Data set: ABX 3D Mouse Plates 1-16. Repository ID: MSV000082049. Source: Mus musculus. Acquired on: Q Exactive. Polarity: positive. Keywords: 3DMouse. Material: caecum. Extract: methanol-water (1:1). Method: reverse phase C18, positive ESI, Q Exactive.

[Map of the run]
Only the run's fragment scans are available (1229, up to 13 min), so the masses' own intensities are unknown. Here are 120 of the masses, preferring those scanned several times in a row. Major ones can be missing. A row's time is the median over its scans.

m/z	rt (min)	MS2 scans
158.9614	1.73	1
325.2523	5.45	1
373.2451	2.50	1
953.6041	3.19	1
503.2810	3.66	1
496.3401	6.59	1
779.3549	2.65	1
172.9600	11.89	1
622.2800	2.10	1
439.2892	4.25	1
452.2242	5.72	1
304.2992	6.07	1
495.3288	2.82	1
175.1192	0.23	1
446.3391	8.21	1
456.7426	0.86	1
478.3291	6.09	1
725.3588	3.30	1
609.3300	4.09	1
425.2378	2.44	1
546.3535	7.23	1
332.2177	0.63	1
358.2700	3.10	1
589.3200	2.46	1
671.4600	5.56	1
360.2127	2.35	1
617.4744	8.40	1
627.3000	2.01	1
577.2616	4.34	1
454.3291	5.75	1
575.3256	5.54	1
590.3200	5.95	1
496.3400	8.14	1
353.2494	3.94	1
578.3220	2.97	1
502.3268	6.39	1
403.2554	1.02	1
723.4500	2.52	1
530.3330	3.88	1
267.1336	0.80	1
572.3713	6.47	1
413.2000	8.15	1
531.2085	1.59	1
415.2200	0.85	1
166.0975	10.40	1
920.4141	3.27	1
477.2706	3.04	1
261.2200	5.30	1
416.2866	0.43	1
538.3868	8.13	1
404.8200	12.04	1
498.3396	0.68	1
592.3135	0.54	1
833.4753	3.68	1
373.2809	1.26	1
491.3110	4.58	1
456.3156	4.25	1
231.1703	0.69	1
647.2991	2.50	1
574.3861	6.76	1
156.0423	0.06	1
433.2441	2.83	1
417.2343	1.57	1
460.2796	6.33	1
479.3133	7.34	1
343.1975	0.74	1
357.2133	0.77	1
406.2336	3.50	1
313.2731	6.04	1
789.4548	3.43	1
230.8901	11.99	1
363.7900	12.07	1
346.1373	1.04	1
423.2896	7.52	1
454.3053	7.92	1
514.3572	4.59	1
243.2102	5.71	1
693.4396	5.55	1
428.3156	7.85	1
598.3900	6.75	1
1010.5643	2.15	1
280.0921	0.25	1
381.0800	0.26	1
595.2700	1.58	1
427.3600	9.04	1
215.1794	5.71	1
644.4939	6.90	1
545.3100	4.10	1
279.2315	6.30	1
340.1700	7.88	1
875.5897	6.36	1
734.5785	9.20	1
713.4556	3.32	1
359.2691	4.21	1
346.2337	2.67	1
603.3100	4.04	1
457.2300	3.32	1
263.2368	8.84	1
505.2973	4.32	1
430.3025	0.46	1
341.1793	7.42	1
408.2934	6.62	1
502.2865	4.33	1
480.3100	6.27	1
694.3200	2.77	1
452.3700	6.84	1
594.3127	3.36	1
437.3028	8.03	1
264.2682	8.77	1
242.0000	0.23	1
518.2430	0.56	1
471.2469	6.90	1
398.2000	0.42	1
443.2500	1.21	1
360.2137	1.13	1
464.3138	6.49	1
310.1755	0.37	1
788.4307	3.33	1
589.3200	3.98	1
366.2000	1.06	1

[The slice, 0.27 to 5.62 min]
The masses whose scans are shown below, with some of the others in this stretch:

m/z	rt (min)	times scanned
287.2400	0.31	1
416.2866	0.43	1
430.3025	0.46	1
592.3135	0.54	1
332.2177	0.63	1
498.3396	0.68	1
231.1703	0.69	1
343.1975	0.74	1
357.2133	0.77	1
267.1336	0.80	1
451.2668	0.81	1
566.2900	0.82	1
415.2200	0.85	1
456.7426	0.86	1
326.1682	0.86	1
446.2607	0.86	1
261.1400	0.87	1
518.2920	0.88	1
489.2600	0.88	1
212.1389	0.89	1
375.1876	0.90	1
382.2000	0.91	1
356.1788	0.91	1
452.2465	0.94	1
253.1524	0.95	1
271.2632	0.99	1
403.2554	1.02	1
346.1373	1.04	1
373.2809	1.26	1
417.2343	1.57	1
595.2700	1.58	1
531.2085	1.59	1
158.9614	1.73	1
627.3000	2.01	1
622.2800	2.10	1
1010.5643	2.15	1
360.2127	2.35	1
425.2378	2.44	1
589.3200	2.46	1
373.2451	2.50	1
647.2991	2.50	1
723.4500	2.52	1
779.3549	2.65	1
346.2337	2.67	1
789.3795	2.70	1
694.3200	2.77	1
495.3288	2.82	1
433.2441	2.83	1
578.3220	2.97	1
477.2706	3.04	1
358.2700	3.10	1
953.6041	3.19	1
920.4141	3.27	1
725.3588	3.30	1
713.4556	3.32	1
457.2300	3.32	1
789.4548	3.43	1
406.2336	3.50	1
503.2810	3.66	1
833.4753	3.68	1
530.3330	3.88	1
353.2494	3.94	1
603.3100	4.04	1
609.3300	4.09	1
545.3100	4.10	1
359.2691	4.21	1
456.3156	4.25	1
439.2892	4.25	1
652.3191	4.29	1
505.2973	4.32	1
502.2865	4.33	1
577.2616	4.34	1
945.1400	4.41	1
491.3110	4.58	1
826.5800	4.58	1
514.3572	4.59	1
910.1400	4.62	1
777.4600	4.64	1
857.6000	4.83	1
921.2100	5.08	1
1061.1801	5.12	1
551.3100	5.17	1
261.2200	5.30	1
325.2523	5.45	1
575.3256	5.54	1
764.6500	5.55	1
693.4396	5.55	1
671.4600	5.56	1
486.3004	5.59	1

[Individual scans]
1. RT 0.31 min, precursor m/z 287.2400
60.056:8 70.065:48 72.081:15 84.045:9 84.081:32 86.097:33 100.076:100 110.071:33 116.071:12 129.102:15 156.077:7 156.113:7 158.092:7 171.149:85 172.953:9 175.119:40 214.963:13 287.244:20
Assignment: Small ions: 86.097 C5H12N+, 84.081 C5H10N+, 84.045 C4H6NO+, 72.081 C4H10N+, 70.065 C4H8N+. Possible markers: 86.097 (leucine or isoleucine immonium), 84.081 (lysine or pipecolate immonium), 70.065 (proline immonium). No confident formula. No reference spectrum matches.

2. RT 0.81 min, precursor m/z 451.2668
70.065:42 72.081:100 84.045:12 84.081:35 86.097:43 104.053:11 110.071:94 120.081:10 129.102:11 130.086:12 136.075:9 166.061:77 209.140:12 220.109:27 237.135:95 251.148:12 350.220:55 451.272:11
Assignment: Ion formula probably C21H35N6O5+. A better scan would help confirm this. (p = 0.75).
Peak formulas, by exact mass:
- 451.272 C21H35N6O5+ precursor
- 237.135 C11H17N4O2+
- 220.109 C11H14N3O2+
- 209.140 C10H17N4O+
- 166.061 C7H8N3O2+
- 136.075 C8H10NO+
- 130.086 C6H12NO2+
- 129.102 C6H13N2O+
- 120.081 C8H10N+
- 110.071 C5H8N3+
- 86.097 C5H12N+
- 84.081 C5H10N+
- 84.045 C4H6NO+
- 72.081 C4H10N+
- 70.065 C4H8N+

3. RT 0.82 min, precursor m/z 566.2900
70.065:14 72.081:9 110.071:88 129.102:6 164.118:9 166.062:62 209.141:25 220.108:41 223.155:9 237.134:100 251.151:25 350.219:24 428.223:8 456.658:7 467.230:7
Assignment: Ion formula probably C25H40N7O8+. (p = 0.75).
Peak formulas, by exact mass:
- 350.219 C17H28N5O3+
- 251.151 C12H19N4O2+
- 220.108 C11H14N3O2+
- 209.141 C10H17N4O+
- 166.062 C7H8N3O2+
- 164.118 C9H14N3+
- 129.102 C6H13N2O+
- 110.071 C5H8N3+
- 72.081 C4H10N+
- 70.065 C4H8N+

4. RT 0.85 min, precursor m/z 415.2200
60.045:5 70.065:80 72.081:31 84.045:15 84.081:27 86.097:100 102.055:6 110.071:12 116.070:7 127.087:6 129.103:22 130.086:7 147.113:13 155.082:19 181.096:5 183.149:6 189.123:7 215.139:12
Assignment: Ion formula probably C18H31N4O7+. (p = 0.77).
Peak formulas, by exact mass:
- 215.139 C10H19N2O3+
- 189.123 C8H17N2O3+
- 183.149 C10H19N2O+
- 181.096 C9H13N2O2+
- 155.082 C7H11N2O2+
- 147.113 C6H15N2O2+
- 130.086 C6H12NO2+
- 129.103 C6H13N2O+
- 127.087 C6H11N2O+
- 116.070 C5H10NO2+
- 110.071 C5H8N3+
- 102.055 C4H8NO2+
- 86.097 C5H12N+
- 84.081 C5H10N+
- 84.045 C4H6NO+
- 72.081 C4H10N+
- 70.065 C4H8N+
- 60.045 C2H6NO+

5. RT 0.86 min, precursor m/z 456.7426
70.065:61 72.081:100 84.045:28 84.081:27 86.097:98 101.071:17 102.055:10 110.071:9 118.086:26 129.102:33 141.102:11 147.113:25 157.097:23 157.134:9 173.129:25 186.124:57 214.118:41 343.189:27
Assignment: Small ions: 173.129 C8H17N2O2+, 157.134 C8H17N2O+, 157.097 C7H13N2O2+, 147.113 C6H15N2O2+, 141.102 C7H13N2O+, 129.102 C6H13N2O+, 118.086 C5H12NO2+, 110.071 C5H8N3+, 102.055 C4H8NO2+, 101.071 C4H9N2O+, 86.097 C5H12N+, 84.081 C5H10N+, 84.045 C4H6NO+, 72.081 C4H10N+, 70.065 C4H8N+. Possible markers: 86.097 (leucine or isoleucine immonium), 84.081 (lysine or pipecolate immonium), 84.045 (glutamate or glutamine fragment). No confident formula. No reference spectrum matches.

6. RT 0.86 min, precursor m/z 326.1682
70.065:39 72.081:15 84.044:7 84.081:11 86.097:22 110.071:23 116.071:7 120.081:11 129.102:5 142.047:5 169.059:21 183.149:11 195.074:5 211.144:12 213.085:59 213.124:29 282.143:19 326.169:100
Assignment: C13H25N3NaO5+; most likely C13H25N3O5 as [M+Na]+. No structure assigned. (p = 0.71).
Peak formulas, by exact mass:
- 326.169 C13H25N3NaO5+ precursor
- 282.143 C11H21N3NaO4+ (C2H4O lost)
- 213.124 C10H17N2O3+ (C3H8NNaO2 lost)
- 213.085 C7H14N2NaO4+ (C6H11NO lost)
- 211.144 C11H19N2O2+ (C2H6NNaO3 lost)
- 195.074 C7H12N2NaO3+ (C6H13NO2 lost)
- 183.149 C10H19N2O+ (C3H6NNaO4 lost)
- 169.059 C5H10N2NaO3+ (C8H15NO2 lost)
- 142.047 C4H9NNaO3+ (C9H16N2O2 lost)
- 129.102 C6H13N2O+ (C7H12NNaO4 lost)
- 120.081 C8H10N+
- 116.071 C5H10NO2+
- 110.071 C5H8N3+
- 86.097 C5H12N+
- 84.081 C5H10N+
- 84.044 C4H6NO+
- 72.081 C4H10N+
- 70.065 C4H8N+

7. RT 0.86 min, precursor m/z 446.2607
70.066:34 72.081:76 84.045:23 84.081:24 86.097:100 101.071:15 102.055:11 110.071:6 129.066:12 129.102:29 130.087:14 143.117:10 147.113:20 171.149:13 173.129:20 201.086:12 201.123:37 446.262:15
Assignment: C19H36N5O7+; most likely C19H35N5O7 as [M+H]+. No structure assigned. A better scan would help confirm this. (p = 0.92).
Peak formulas, by exact mass:
- 446.262 C19H36N5O7+ precursor
- 201.123 C9H17N2O3+
- 201.086 C8H13N2O4+
- 173.129 C8H17N2O2+
- 171.149 C9H19N2O+
- 147.113 C6H15N2O2+
- 143.117 C7H15N2O+
- 130.087 C6H12NO2+
- 129.102 C6H13N2O+
- 129.066 C5H9N2O2+
- 110.071 C5H8N3+
- 102.055 C4H8NO2+
- 101.071 C4H9N2O+
- 86.097 C5H12N+
- 84.081 C5H10N+
- 84.045 C4H6NO+
- 72.081 C4H10N+
- 70.066 C4H8N+
Candidates for C19H35N5O7 [M+H]+, with the chance of each:
- CC(C)CC(NC(=O)C(CO)NC(=O)C(CCC(N)=O)NC(=O)C(N)C(C)C)C(=O)O (in silico): 0.09
- CCC(C)C(NC(=O)C(CO)NC(=O)C(CCC(N)=O)NC(=O)C(N)C(C)C)C(=O)O (in silico): 0.05
- other: 0.86

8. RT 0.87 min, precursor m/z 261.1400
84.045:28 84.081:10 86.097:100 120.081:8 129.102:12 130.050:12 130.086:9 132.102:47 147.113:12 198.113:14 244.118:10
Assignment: Small ions: 147.113 C6H15N2O2+, 132.102 C6H14NO2+, 130.086 C6H12NO2+, 129.102 C6H13N2O+, 86.097 C5H12N+, 84.081 C5H10N+, 84.045 C4H6NO+. Possible markers: 86.097 (leucine or isoleucine immonium), 84.045 (glutamate or glutamine fragment). No confident formula. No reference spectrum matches.

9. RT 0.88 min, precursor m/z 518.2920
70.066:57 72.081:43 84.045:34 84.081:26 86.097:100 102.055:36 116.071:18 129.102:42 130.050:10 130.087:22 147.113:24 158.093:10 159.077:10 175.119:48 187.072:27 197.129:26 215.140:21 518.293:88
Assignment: C21H40N7O8+; most likely C21H39N7O8 as [M+H]+. No structure assigned. (p = 0.89). Likely class: Polypeptides. A better scan would help confirm this.
Peak formulas, by exact mass:
- 518.293 C21H40N7O8+ precursor
- 197.129 C10H17N2O2+
- 175.119 C6H15N4O2+
- 159.077 C6H11N2O3+
- 158.093 C6H12N3O2+
- 147.113 C6H15N2O2+
- 130.087 C6H12NO2+
- 130.050 C5H8NO3+
- 129.102 C6H13N2O+
- 116.071 C5H10NO2+
- 102.055 C4H8NO2+
- 86.097 C5H12N+
- 84.081 C5H10N+
- 84.045 C4H6NO+
- 72.081 C4H10N+
- 70.066 C4H8N+
Candidates for C21H39N7O8 [M+H]+, with the chance of each:
- CC(C)CC(N)C(=O)NC(C(=O)NC(CCC(=O)O)C(=O)NC(CCCNC(=N)N)C(=O)O)C(C)O (in silico): 0.10
- other: 0.90

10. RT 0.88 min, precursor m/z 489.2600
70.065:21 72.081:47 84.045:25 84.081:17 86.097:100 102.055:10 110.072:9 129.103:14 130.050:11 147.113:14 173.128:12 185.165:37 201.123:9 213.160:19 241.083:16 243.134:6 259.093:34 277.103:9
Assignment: Small ions: 173.128 C8H17N2O2+, 147.113 C6H15N2O2+, 130.050 C5H8NO3+, 129.103 C6H13N2O+, 102.055 C4H8NO2+, 86.097 C5H12N+, 84.081 C5H10N+, 84.045 C4H6NO+, 72.081 C4H10N+, 70.065 C4H8N+. Possible markers: 86.097 (leucine or isoleucine immonium), 84.081 (lysine or pipecolate immonium), 84.045 (glutamate or glutamine fragment). Ranked ion formulas (unconfirmed): C26H37N2O7+, score 0.33. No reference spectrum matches.

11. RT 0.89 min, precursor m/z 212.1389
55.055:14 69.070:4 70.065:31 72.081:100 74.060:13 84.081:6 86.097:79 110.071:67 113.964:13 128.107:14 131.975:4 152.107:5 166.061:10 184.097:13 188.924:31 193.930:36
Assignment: Ion formula probably C10H18N3O2+. (p = 0.75).
Peak formulas, by exact mass:
- 152.107 C9H14NO+ (CH4N2O lost)
- 128.107 C7H14NO+ (C3H4N2O lost)
- 110.071 C5H8N3+ (C5H10O2 lost)
- 86.097 C5H12N+ (C5H6N2O2 lost)
- 84.081 C5H10N+ (C5H8N2O2 lost)
- 74.060 C3H8NO+ (C7H10N2O lost)
- 72.081 C4H10N+ (C6H8N2O2 lost)
- 70.065 C4H8N+ (C6H10N2O2 lost)
- 69.070 C5H9+ (C5H9N3O2 lost)
- 55.055 C4H7+ (C6H11N3O2 lost)

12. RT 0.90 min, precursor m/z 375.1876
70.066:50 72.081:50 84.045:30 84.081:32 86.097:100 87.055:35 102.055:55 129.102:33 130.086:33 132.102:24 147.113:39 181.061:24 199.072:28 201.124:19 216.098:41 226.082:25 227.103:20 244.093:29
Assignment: C15H27N4O7+; most likely C15H26N4O7 as [M+H]+. No structure assigned. A better scan would help confirm this. (p = 0.75).
Peak formulas, by exact mass:
- 244.093 C9H14N3O5+ (C6H13NO2 lost)
- 227.103 C10H15N2O4+ (C5H12N2O3 lost)
- 226.082 C9H12N3O4+ (C6H15NO3 lost)
- 216.098 C8H14N3O4+ (C7H13NO3 lost)
- 201.124 C9H17N2O3+ (C6H10N2O4 lost)
- 199.072 C8H11N2O4+ (C7H16N2O3 lost)
- 181.061 C8H9N2O3+ (C7H18N2O4 lost)
- 147.113 C6H15N2O2+
- 132.102 C6H14NO2+
- 130.086 C6H12NO2+
- 129.102 C6H13N2O+
- 102.055 C4H8NO2+
- 87.055 C3H7N2O+
- 86.097 C5H12N+
- 84.081 C5H10N+
- 84.045 C4H6NO+
- 72.081 C4H10N+
- 70.066 C4H8N+

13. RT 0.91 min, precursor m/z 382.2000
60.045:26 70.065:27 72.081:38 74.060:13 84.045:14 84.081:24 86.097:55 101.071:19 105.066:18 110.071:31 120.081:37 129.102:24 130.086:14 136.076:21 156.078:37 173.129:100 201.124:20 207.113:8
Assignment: Small ions: 173.129 C8H17N2O2+, 136.076 C8H10NO+, 130.086 C6H12NO2+, 129.102 C6H13N2O+, 120.081 C8H10N+, 110.071 C5H8N3+, 105.066 C3H9N2O2+, 101.071 C4H9N2O+, 86.097 C5H12N+, 84.081 C5H10N+, 84.045 C4H6NO+, 74.060 C3H8NO+, 72.081 C4H10N+, 70.065 C4H8N+, 60.045 C2H6NO+. Possible markers: 136.076 (tyrosine immonium), 120.081 (phenylalanine immonium), 110.071 (histidine immonium). No confident formula. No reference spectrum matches.

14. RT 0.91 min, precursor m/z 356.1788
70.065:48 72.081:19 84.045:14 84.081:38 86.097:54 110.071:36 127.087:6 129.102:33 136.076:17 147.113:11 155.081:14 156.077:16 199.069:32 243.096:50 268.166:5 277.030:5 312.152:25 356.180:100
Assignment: C14H27N3NaO6+; most likely C14H27N3O6 as [M+Na]+. No structure assigned. (p = 0.80).
Peak formulas, by exact mass:
- 356.180 C14H27N3NaO6+ precursor
- 312.152 C12H23N3NaO5+ (C2H4O lost)
- 268.166 C13H22N3O3+
- 243.096 C8H16N2NaO5+ (C6H11NO lost)
- 199.069 C6H12N2NaO4+ (C8H15NO2 lost)
- 156.077 C6H10N3O2+
- 155.081 C7H11N2O2+
- 147.113 C6H15N2O2+
- 136.076 C8H10NO+
- 129.102 C6H13N2O+
- 127.087 C6H11N2O+
- 110.071 C5H8N3+
- 86.097 C5H12N+
- 84.081 C5H10N+
- 84.045 C4H6NO+
- 72.081 C4H10N+
- 70.065 C4H8N+

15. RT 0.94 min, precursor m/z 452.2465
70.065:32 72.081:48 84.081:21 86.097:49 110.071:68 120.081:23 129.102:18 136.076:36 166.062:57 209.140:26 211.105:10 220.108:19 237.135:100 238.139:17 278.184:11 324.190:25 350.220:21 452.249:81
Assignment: C19H35N5NaO6+; most likely C19H35N5O6 as [M+Na]+. No structure assigned. (p = 0.71).
Peak formulas, by exact mass:
- 452.249 C19H35N5NaO6+ precursor
- 350.220 C17H28N5O3+
- 324.190 C14H27N3NaO4+ (C5H8N2O2 lost)
- 237.135 C11H17N4O2+
- 220.108 C11H14N3O2+
- 211.105 C8H16N2NaO3+
- 209.140 C10H17N4O+
- 166.062 C7H8N3O2+
- 136.076 C8H10NO+
- 129.102 C6H13N2O+
- 120.081 C8H10N+
- 110.071 C5H8N3+
- 86.097 C5H12N+
- 84.081 C5H10N+
- 72.081 C4H10N+
- 70.065 C4H8N+

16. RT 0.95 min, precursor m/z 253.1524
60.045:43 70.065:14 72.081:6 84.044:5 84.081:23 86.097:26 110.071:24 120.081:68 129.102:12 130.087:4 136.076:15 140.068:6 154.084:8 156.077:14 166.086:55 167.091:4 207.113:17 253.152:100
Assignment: Ion formula probably C11H22N2NaO3+. (p = 0.72). Likely class: Carboxylic acids and derivatives.
Peak formulas, by exact mass:
- 253.152 C11H22N2NaO3+ precursor
- 166.086 C9H12NO2+
- 154.084 C6H13NNaO2+ (C5H9NO lost)
- 140.068 C5H11NNaO2+ (C6H11NO lost)
- 136.076 C8H10NO+
- 130.087 C6H12NO2+ (C5H10NNaO lost)
- 129.102 C6H13N2O+ (C5H9NaO2 lost)
- 120.081 C8H10N+
- 86.097 C5H12N+ (C6H10NNaO3 lost)
- 84.081 C5H10N+ (C6H12NNaO3 lost)
- 84.044 C4H6NO+ (C7H16NNaO2 lost)
- 72.081 C4H10N+ (C7H12NNaO3 lost)
- 70.065 C4H8N+ (C7H14NNaO3 lost)
- 60.045 C2H6NO+ (C9H16NNaO2 lost)

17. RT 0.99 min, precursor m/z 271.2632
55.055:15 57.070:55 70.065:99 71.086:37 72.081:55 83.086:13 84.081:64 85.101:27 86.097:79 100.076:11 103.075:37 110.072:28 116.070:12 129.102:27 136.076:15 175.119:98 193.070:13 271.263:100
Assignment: Small ions: 103.075 C5H11O2+, 85.101 C6H13+, 83.086 C6H11+, 71.086 C5H11+, 70.065 C4H8N+, 57.070 C4H9+, 55.055 C4H7+. Possible markers: 70.065 (proline immonium). No confident formula. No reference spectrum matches.

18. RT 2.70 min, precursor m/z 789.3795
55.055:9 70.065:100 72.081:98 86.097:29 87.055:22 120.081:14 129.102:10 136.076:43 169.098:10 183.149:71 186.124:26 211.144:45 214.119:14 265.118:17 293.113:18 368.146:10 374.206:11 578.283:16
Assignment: Small ions: 169.098 C8H13N2O2+, 136.076 C8H10NO+, 129.102 C6H13N2O+, 120.081 C8H10N+, 87.055 C3H7N2O+, 86.097 C5H12N+, 72.081 C4H10N+, 70.065 C4H8N+, 55.055 C4H7+. Possible markers: 136.076 (tyrosine immonium), 86.097 (leucine or isoleucine immonium), 70.065 (proline immonium). No confident formula. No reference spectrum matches.

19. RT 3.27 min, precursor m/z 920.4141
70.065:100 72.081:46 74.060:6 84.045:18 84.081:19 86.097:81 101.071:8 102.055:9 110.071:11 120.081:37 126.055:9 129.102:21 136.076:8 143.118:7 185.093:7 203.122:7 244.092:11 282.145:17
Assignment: Small ions: 143.118 C7H15N2O+, 136.076 C8H10NO+, 126.055 C6H8NO2+, 120.081 C8H10N+, 110.071 C5H8N3+, 102.055 C4H8NO2+, 101.071 C4H9N2O+, 86.097 C5H12N+, 84.081 C5H10N+, 84.045 C4H6NO+, 74.060 C3H8NO+, 72.081 C4H10N+, 70.065 C4H8N+. Possible markers: 120.081 (phenylalanine immonium), 86.097 (leucine or isoleucine immonium), 84.081 (lysine or pipecolate immonium). No confident formula. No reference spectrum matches.

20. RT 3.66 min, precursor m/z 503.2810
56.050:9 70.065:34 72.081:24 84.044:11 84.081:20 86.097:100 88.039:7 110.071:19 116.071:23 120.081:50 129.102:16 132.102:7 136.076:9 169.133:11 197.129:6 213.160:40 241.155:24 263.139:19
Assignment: Small ions: 136.076 C8H10NO+, 132.102 C6H14NO2+, 129.102 C6H13N2O+, 120.081 C8H10N+, 116.071 C5H10NO2+, 110.071 C5H8N3+, 88.039 C3H6NO2+, 86.097 C5H12N+, 84.081 C5H10N+, 84.044 C4H6NO+, 72.081 C4H10N+, 70.065 C4H8N+, 56.050 C3H6N+. Possible markers: 120.081 (phenylalanine immonium), 110.071 (histidine immonium), 86.097 (leucine or isoleucine immonium). Ranked ion formulas (unconfirmed): C20H43N2O12+, score 0.10. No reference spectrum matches.

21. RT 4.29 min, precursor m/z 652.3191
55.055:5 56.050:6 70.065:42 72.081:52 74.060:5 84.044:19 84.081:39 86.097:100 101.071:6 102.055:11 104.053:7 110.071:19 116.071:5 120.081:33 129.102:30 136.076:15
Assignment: Small ions: 136.076 C8H10NO+, 120.081 C8H10N+, 110.071 C5H8N3+, 102.055 C4H8NO2+, 101.071 C4H9N2O+, 86.097 C5H12N+, 84.081 C5H10N+, 84.044 C4H6NO+, 72.081 C4H10N+, 70.065 C4H8N+, 56.050 C3H6N+, 55.055 C4H7+. Possible markers: 136.076 (tyrosine immonium), 120.081 (phenylalanine immonium), 110.071 (histidine immonium). No confident formula. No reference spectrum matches.

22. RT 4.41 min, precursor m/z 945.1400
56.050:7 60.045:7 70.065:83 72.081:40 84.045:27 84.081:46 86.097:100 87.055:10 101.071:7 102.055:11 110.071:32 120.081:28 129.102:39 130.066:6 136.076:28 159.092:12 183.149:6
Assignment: Small ions: 159.092 C10H11N2+, 136.076 C8H10NO+, 130.066 C9H8N+, 129.102 C6H13N2O+, 120.081 C8H10N+, 110.071 C5H8N3+, 102.055 C4H8NO2+, 101.071 C4H9N2O+, 87.055 C3H7N2O+, 86.097 C5H12N+, 84.081 C5H10N+, 84.045 C4H6NO+, 72.081 C4H10N+, 70.065 C4H8N+, 60.045 C2H6NO+, 56.050 C3H6N+. Possible markers: 136.076 (tyrosine immonium), 120.081 (phenylalanine immonium), 110.071 (histidine immonium). No confident formula. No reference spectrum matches.

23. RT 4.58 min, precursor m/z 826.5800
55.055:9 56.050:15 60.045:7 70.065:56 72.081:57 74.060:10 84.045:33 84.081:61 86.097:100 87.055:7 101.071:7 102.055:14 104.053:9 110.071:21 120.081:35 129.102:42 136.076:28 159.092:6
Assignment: Small ions: 159.092 C10H11N2+, 136.076 C8H10NO+, 129.102 C6H13N2O+, 120.081 C8H10N+, 110.071 C5H8N3+, 102.055 C4H8NO2+, 101.071 C4H9N2O+, 87.055 C3H7N2O+, 86.097 C5H12N+, 84.081 C5H10N+, 84.045 C4H6NO+, 74.060 C3H8NO+, 72.081 C4H10N+, 70.065 C4H8N+, 60.045 C2H6NO+, 56.050 C3H6N+, 55.055 C4H7+. Possible markers: 136.076 (tyrosine immonium), 120.081 (phenylalanine immonium), 110.071 (histidine immonium). No confident formula. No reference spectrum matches.

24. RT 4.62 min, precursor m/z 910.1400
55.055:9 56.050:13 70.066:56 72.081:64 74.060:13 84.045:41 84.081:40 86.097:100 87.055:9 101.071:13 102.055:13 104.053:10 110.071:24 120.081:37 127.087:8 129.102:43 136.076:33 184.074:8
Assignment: Small ions: 136.076 C8H10NO+, 129.102 C6H13N2O+, 127.087 C6H11N2O+, 120.081 C8H10N+, 110.071 C5H8N3+, 102.055 C4H8NO2+, 101.071 C4H9N2O+, 87.055 C3H7N2O+, 86.097 C5H12N+, 84.081 C5H10N+, 84.045 C4H6NO+, 74.060 C3H8NO+, 72.081 C4H10N+, 70.066 C4H8N+, 56.050 C3H6N+, 55.055 C4H7+. Possible markers: 136.076 (tyrosine immonium), 120.081 (phenylalanine immonium), 110.071 (histidine immonium). No confident formula. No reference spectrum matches.

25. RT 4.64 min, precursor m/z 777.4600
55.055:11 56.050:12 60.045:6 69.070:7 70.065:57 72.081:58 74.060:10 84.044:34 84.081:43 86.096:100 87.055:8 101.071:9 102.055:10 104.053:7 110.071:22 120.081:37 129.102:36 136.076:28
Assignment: Small ions: 136.076 C8H10NO+, 129.102 C6H13N2O+, 120.081 C8H10N+, 110.071 C5H8N3+, 102.055 C4H8NO2+, 101.071 C4H9N2O+, 87.055 C3H7N2O+, 86.096 C5H12N+, 84.081 C5H10N+, 84.044 C4H6NO+, 74.060 C3H8NO+, 72.081 C4H10N+, 70.065 C4H8N+, 69.070 C5H9+, 60.045 C2H6NO+, 56.050 C3H6N+, 55.055 C4H7+. Possible markers: 136.076 (tyrosine immonium), 120.081 (phenylalanine immonium), 110.071 (histidine immonium). No confident formula. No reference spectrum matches.

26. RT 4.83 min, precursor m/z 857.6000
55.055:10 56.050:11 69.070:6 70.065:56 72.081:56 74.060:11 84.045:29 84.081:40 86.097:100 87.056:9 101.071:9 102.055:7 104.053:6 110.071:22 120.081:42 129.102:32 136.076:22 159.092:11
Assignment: Small ions: 159.092 C10H11N2+, 136.076 C8H10NO+, 129.102 C6H13N2O+, 120.081 C8H10N+, 110.071 C5H8N3+, 102.055 C4H8NO2+, 101.071 C4H9N2O+, 87.056 C3H7N2O+, 86.097 C5H12N+, 84.081 C5H10N+, 84.045 C4H6NO+, 74.060 C3H8NO+, 72.081 C4H10N+, 70.065 C4H8N+, 69.070 C5H9+, 56.050 C3H6N+, 55.055 C4H7+. Possible markers: 136.076 (tyrosine immonium), 120.081 (phenylalanine immonium), 110.071 (histidine immonium). No confident formula. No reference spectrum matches.

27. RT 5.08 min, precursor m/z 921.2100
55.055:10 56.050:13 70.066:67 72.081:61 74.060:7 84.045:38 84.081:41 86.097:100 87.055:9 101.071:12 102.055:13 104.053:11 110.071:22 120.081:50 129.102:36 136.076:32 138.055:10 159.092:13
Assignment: Small ions: 159.092 C10H11N2+, 138.055 C7H8NO2+, 136.076 C8H10NO+, 129.102 C6H13N2O+, 120.081 C8H10N+, 110.071 C5H8N3+, 102.055 C4H8NO2+, 101.071 C4H9N2O+, 87.055 C3H7N2O+, 86.097 C5H12N+, 84.081 C5H10N+, 84.045 C4H6NO+, 74.060 C3H8NO+, 72.081 C4H10N+, 70.066 C4H8N+, 56.050 C3H6N+, 55.055 C4H7+. Possible markers: 136.076 (tyrosine immonium), 120.081 (phenylalanine immonium), 110.071 (histidine immonium). No confident formula. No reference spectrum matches.

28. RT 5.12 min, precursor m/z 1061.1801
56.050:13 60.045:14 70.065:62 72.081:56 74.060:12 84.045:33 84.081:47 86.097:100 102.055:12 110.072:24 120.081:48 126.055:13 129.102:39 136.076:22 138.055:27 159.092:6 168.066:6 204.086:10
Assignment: Small ions: 159.092 C10H11N2+, 138.055 C7H8NO2+, 136.076 C8H10NO+, 129.102 C6H13N2O+, 126.055 C6H8NO2+, 120.081 C8H10N+, 110.072 C5H8N3+, 102.055 C4H8NO2+, 86.097 C5H12N+, 84.081 C5H10N+, 84.045 C4H6NO+, 74.060 C3H8NO+, 72.081 C4H10N+, 70.065 C4H8N+, 60.045 C2H6NO+, 56.050 C3H6N+. Possible markers: 136.076 (tyrosine immonium), 120.081 (phenylalanine immonium), 110.072 (histidine immonium). No confident formula. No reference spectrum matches.

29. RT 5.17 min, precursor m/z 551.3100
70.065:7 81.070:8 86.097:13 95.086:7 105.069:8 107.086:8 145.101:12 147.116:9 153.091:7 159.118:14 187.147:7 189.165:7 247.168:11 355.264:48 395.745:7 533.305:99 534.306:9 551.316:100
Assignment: Small ions: 107.086 C8H11+, 105.069 C8H9+, 95.086 C7H11+, 86.097 C5H12N+, 81.070 C6H9+, 70.065 C4H8N+. No confident formula. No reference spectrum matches.

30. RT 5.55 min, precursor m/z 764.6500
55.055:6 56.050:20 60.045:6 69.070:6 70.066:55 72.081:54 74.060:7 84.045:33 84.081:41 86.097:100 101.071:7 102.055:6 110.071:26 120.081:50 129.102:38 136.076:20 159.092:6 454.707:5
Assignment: Small ions: 159.092 C10H11N2+, 136.076 C8H10NO+, 129.102 C6H13N2O+, 120.081 C8H10N+, 110.071 C5H8N3+, 102.055 C4H8NO2+, 101.071 C4H9N2O+, 86.097 C5H12N+, 84.081 C5H10N+, 84.045 C4H6NO+, 74.060 C3H8NO+, 72.081 C4H10N+, 70.066 C4H8N+, 69.070 C5H9+, 60.045 C2H6NO+, 56.050 C3H6N+, 55.055 C4H7+. Possible markers: 136.076 (tyrosine immonium), 120.081 (phenylalanine immonium), 110.071 (histidine immonium). No confident formula. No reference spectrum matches.

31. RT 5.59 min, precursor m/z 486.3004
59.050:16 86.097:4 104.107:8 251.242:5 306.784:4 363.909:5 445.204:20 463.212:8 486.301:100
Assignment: Small ions: 104.107 C5H14NO+, 86.097 C5H12N+, 59.050 C3H7O+. Possible markers: 104.107 (choline), 86.097 (leucine or isoleucine immonium). No confident formula. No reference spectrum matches.

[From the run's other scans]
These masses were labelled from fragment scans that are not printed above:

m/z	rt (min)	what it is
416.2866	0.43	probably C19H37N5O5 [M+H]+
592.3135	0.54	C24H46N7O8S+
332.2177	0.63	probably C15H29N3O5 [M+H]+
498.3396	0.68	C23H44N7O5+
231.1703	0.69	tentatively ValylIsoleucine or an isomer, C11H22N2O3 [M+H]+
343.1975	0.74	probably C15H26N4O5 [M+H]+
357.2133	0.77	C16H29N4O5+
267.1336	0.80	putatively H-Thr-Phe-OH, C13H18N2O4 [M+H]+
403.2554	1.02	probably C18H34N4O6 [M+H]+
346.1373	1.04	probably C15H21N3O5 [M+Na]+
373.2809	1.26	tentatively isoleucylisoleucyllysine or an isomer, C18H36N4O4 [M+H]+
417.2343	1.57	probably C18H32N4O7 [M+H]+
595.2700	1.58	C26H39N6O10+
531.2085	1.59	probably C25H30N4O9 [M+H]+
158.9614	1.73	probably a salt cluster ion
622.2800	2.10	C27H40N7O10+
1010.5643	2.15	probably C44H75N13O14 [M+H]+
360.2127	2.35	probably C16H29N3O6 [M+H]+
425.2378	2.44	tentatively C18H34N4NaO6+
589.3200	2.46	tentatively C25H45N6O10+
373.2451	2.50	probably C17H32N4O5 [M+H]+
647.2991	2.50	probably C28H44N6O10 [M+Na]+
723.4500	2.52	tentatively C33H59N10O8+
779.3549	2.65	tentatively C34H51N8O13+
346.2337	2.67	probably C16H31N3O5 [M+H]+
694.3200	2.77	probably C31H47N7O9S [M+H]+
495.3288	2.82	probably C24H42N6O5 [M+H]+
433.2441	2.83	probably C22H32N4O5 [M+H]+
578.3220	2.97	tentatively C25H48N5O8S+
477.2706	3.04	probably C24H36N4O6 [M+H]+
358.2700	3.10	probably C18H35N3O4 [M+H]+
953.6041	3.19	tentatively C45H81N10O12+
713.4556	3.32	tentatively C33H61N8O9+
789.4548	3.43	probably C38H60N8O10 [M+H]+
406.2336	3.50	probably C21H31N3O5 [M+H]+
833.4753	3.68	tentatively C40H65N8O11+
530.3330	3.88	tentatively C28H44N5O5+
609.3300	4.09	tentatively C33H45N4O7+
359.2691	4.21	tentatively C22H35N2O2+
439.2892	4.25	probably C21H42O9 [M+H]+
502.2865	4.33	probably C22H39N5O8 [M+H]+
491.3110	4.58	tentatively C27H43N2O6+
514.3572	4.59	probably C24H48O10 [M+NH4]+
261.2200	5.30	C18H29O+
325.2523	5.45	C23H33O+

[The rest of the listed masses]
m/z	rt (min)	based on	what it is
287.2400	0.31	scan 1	not assigned
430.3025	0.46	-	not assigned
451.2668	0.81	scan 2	tentatively C21H35N6O5+
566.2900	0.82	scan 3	tentatively C25H40N7O8+
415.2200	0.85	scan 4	tentatively C18H31N4O7+
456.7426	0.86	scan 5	not assigned
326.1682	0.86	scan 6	probably C13H25N3O5 [M+Na]+
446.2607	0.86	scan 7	probably C19H35N5O7 [M+H]+
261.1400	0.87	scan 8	not assigned
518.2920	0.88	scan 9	probably C21H39N7O8 [M+H]+
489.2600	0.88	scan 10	not assigned
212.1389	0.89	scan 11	tentatively C10H18N3O2+
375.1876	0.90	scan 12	probably C15H26N4O7 [M+H]+
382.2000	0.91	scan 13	not assigned
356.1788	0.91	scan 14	probably C14H27N3O6 [M+Na]+
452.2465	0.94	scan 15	probably C19H35N5O6 [M+Na]+
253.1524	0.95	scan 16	tentatively C11H22N2NaO3+
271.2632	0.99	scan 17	not assigned
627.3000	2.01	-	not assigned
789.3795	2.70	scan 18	not assigned
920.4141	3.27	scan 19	not assigned
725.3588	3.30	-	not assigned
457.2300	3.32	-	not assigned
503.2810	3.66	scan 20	not assigned
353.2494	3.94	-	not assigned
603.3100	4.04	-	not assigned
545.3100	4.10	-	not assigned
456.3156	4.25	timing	probably [M+NH4]+ of the molecule that gives 439.2892 (C21H42O9)
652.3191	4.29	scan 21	not assigned
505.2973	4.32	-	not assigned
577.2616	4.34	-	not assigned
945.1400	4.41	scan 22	not assigned
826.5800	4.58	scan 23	not assigned
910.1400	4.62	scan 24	not assigned
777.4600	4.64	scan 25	not assigned
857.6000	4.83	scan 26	not assigned
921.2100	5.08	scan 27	not assigned
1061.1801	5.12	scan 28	not assigned
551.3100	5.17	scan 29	not assigned
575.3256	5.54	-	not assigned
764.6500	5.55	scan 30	not assigned
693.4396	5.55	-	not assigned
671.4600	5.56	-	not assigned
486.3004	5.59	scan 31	not assigned

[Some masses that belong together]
- At 4.25 min, 2 masses probably come from one molecule, C21H42O9: 439.2892 [M+H]+ and 456.3156 [M+NH4]+.